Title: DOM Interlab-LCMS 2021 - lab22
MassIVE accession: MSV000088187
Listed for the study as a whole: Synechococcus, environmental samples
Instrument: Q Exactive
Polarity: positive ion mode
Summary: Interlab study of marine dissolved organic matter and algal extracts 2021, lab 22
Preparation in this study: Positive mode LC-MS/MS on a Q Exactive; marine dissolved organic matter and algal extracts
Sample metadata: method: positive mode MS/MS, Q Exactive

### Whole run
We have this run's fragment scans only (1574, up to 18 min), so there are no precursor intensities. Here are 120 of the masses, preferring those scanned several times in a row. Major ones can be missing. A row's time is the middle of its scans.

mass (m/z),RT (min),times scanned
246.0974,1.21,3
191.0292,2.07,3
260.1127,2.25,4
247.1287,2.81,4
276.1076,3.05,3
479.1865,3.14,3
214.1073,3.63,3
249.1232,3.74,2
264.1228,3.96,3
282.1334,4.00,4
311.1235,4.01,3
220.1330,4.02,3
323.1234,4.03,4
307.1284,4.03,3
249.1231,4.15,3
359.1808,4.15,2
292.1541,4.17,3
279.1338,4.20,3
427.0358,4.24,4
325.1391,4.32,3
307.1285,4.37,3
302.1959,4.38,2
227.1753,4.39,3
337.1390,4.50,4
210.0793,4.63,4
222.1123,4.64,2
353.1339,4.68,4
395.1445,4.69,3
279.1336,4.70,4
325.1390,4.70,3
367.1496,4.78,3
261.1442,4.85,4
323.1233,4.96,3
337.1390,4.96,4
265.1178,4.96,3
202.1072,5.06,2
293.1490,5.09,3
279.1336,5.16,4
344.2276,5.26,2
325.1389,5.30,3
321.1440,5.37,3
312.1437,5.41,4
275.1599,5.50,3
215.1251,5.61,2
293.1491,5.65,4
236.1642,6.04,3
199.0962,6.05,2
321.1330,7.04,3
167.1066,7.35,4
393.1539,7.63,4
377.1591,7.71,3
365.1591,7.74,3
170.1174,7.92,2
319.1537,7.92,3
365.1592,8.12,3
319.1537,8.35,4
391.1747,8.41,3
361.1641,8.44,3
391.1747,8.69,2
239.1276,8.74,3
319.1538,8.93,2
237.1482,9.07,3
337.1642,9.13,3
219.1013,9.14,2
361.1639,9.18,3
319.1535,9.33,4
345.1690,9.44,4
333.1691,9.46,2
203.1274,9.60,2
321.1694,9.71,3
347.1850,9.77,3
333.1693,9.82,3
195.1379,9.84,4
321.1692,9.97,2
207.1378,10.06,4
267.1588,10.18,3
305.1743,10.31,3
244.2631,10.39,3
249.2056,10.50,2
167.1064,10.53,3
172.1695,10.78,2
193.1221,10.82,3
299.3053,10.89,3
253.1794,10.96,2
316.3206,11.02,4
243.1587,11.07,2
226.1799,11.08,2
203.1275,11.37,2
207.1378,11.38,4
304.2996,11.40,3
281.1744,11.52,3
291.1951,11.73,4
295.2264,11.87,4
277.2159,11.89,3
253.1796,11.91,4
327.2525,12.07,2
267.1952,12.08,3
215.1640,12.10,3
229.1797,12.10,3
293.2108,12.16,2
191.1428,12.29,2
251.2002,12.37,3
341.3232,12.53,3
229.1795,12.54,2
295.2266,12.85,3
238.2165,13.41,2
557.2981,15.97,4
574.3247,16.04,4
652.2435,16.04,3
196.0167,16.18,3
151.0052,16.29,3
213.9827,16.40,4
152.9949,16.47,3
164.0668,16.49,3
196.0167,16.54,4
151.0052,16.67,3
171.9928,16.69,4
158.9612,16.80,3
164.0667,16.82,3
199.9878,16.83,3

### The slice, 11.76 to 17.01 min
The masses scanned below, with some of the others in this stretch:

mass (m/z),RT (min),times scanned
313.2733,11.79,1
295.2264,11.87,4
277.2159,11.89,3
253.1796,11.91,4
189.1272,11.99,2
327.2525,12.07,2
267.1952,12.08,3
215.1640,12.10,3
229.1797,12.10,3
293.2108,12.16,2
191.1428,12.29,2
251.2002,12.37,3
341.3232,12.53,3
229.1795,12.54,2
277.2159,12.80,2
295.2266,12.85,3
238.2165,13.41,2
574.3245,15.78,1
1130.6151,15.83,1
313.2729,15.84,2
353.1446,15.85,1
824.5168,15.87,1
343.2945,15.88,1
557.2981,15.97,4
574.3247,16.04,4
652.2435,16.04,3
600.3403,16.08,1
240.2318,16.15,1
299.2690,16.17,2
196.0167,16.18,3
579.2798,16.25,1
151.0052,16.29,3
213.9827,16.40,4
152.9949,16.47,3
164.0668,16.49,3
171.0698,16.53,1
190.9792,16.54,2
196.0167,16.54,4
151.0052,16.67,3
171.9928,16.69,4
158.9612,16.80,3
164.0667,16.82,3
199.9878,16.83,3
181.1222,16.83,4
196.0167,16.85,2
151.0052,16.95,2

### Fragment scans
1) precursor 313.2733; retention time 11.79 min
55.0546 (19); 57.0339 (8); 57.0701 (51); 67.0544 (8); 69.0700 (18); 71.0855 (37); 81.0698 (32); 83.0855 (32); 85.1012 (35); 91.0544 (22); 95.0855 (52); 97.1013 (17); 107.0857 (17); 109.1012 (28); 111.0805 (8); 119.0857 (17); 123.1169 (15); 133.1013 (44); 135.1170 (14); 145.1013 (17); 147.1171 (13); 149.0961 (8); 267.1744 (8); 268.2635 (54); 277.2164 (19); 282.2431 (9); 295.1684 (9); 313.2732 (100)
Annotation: Assigned ions: 133.1013 C10H13+, 95.0855 C7H11+, 57.0701 C4H9+. The ion is C19H37O3+. Confidence 1.00.

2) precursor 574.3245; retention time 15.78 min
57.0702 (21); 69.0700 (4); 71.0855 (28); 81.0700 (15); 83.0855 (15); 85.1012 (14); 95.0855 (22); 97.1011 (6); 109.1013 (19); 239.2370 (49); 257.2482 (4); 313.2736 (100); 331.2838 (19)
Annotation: A weak lead: SQMG 16:0, C25H48O11S, [M+NH4]+. Confidence 0.57.

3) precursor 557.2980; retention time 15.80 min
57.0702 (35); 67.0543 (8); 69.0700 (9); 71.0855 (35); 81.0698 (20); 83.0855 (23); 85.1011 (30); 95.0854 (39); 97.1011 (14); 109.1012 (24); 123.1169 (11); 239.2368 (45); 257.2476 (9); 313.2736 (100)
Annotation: Probably SQMG 16:0, C25H48O11S, as [M+H]+. Confidence 0.73.

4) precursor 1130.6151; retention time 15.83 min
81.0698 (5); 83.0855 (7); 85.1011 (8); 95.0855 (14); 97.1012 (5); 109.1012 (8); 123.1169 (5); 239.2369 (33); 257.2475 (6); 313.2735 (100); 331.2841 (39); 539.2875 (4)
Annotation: Comes out with scan 2, and the two masses fit one molecule, C25H48O11S, as [M+NH4]+ there and [2M+NH4]+ here. A weak lead: SQMG 16:0, C25H48O11S, [2M+NH4]+. Another ion of the same compound would help confirm this. Confidence 0.61.

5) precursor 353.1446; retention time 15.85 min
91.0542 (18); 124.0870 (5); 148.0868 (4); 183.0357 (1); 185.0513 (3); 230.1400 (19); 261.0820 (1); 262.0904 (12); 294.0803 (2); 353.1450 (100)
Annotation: Assigned product ions: 261.0820 C18H14P+, 185.0513 C12H10P+. [M]+ of C25H22P, probably Benzyltriphenylphosphonium, c1ccc(C[P+](c2ccccc2)(c2ccccc2)c2ccccc2)cc1.

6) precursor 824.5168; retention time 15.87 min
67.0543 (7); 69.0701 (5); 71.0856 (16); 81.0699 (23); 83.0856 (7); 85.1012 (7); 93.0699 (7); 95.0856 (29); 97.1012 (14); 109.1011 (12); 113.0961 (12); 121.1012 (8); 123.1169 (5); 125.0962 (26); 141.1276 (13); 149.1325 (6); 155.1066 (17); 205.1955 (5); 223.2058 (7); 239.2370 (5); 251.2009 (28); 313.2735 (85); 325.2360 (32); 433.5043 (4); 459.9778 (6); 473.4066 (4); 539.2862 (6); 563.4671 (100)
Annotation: By mass alone: 155.1066 C9H15O2+, 125.0962 C8H13O+, 95.0856 C7H11+, 81.0699 C6H9+, 71.0856 C5H11+. No confident formula. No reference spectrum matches.

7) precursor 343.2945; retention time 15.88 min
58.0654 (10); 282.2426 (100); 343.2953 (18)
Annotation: By mass alone: 58.0654 C3H8N+. Formula candidates: C19H39N2O3+, score 0.65. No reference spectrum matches.

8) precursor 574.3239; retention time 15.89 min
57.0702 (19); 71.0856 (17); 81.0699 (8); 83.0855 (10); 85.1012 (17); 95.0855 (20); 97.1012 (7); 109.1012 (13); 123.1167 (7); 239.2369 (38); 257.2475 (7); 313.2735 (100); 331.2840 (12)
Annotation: Comes out with scan 3, and together they fit one molecule, C25H48O11S, as [M+H]+ there and [M+NH4]+ here. A weak lead: SQMG 16:0, C25H48O11S, [M+NH4]+. Confidence 0.59.

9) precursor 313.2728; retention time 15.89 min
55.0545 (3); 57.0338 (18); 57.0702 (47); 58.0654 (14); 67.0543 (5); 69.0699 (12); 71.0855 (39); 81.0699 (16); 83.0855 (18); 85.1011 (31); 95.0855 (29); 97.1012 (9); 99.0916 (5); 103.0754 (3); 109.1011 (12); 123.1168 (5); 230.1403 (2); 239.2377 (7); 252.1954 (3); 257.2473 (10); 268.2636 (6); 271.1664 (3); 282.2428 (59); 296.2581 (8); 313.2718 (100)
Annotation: The ion is C19H37O3+. Confidence 1.00. Likely class: Glycerolipids.

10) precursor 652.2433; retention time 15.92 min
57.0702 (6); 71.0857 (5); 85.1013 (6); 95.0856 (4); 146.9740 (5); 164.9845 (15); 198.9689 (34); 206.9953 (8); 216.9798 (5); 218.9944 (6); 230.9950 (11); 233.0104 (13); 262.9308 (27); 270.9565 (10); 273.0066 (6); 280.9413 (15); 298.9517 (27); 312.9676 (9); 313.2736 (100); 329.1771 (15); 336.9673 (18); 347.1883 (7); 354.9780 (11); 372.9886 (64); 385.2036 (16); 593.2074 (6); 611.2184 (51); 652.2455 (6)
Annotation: By mass alone: 85.1013 C6H13+, 71.0857 C5H11+, 57.0702 C4H9+. No confident formula. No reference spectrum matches.

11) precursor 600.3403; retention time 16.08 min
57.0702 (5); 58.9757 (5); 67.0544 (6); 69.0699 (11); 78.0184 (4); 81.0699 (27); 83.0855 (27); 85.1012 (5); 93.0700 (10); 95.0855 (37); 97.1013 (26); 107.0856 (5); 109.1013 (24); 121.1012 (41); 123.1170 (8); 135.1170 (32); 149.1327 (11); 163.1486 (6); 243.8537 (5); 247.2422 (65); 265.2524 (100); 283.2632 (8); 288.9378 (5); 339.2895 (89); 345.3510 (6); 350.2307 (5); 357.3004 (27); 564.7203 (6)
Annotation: A weak lead: SQMG 18:1, C27H50O11S, [M+NH4]+. Confidence 0.56.

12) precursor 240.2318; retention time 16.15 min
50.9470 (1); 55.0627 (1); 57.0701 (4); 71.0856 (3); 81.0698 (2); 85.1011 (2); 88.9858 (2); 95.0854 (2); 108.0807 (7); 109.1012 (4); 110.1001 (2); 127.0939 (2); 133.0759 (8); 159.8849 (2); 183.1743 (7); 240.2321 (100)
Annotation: Ion formula probably C15H30NO+. Confidence 0.51.

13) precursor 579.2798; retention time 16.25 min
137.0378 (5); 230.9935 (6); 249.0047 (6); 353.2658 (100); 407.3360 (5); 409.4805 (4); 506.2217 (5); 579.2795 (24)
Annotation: Fragment formulas: 407.3360 C22H47O6+, 353.2658 C19H38NaO4+, 249.0047 C6H10NaO7S+, 230.9935 C6H8NaO6S+. Probably SQMG 16:0, C25H48O11S, as [M+Na]+. Confidence 0.71.

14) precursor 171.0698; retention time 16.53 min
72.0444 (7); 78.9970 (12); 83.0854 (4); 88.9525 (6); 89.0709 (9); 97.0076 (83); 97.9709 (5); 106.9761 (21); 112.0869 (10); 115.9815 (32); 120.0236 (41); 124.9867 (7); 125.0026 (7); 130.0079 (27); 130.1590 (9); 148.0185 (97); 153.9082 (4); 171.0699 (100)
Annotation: By mass alone: 112.0869 C5H10N3+. No confident formula. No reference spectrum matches.

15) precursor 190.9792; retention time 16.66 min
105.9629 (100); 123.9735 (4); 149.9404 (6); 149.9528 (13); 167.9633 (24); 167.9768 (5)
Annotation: Reads as inorganic or metal-containing ion. Confidence 0.80.

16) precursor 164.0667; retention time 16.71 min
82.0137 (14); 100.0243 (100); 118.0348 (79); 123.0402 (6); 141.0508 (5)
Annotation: Reads as magnesium adduct ion (MgC6H10N3O+). Confidence 0.56.

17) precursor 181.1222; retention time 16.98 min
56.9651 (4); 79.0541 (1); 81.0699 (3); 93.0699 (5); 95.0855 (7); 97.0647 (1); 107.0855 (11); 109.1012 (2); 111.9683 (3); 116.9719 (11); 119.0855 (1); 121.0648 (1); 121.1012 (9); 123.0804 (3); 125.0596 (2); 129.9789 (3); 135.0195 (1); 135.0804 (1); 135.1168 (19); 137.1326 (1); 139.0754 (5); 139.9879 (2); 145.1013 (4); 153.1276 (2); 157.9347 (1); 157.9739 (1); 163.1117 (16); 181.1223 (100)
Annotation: Neutral losses: H2O to 163.1117, C3H6 to 139.0754, CH2O2 to 135.1168, C2H4O2 to 121.1012. [M+H]+ of C11H16O2; probably Dihydroactinidiolide, CC1(C)CCCC2(C)OC(=O)C=C12 or a near isomer. Confidence 0.76. Likely class: Benzofurans.
Candidates for C11H16O2 [M+H]+, with the chance of each:
- Dihydroactinidiolide, CC1(C)CCCC2(C)OC(=O)C=C12: 0.41
- other: 0.59

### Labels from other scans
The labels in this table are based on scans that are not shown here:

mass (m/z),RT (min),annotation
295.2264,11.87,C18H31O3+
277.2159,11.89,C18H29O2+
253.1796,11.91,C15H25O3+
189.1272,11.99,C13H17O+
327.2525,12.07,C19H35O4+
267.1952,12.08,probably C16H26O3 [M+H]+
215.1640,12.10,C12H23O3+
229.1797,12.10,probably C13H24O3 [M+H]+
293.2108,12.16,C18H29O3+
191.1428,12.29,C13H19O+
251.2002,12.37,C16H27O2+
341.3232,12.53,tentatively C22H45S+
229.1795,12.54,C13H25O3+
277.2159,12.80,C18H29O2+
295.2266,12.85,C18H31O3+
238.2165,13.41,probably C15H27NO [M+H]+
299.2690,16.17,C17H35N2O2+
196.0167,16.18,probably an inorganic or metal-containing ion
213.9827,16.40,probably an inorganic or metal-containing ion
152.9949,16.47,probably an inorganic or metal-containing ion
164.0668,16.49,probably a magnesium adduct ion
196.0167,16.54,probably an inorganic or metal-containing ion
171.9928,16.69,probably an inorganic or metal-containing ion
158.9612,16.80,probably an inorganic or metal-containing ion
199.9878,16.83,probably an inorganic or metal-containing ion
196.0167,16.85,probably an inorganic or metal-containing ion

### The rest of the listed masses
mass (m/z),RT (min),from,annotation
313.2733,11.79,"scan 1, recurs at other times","C19H37O3+ (perhaps background, or a peak's tail)"
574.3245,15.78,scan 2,"tentatively SQMG 16:0, C25H48O11S [M+NH4]+"
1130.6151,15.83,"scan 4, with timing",probably [2M+NH4]+ of the molecule that gives 574.3245 (tentatively SQMG 16:0)
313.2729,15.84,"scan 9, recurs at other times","C19H37O3+ (perhaps background, or a peak's tail)"
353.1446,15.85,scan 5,"likely Benzyltriphenylphosphonium, C25H22P [M]+, usually a lab contaminant"
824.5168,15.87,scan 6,not assigned
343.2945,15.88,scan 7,not assigned
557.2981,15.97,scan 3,"likely SQMG 16:0, C25H48O11S [M+H]+"
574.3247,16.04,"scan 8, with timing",probably [M+NH4]+ of the molecule that gives 557.2981 (likely SQMG 16:0)
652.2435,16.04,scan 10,not assigned
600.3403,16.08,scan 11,"tentatively SQMG 18:1, C27H50O11S [M+NH4]+"
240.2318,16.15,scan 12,tentatively C15H30NO+
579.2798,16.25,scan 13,"likely SQMG 16:0, C25H48O11S [M+Na]+"
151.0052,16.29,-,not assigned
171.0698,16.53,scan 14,not assigned
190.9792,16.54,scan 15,probably an inorganic or metal-containing ion
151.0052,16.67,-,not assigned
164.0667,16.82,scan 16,probably a magnesium adduct ion
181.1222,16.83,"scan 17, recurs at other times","likely Dihydroactinidiolide or an isomer, C11H16O2 [M+H]+ (perhaps background, or a peak's tail)"
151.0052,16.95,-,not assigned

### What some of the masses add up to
- At 15.78 min, 2 masses probably come from one molecule, tentatively SQMG 16:0 (C25H48O11S): 574.3245 [M+NH4]+ and 1130.6151 [2M+NH4]+.
- At 15.97 min, 2 masses probably come from one molecule, likely SQMG 16:0 (C25H48O11S): 557.2981 [M+H]+ and 574.3247 [M+NH4]+.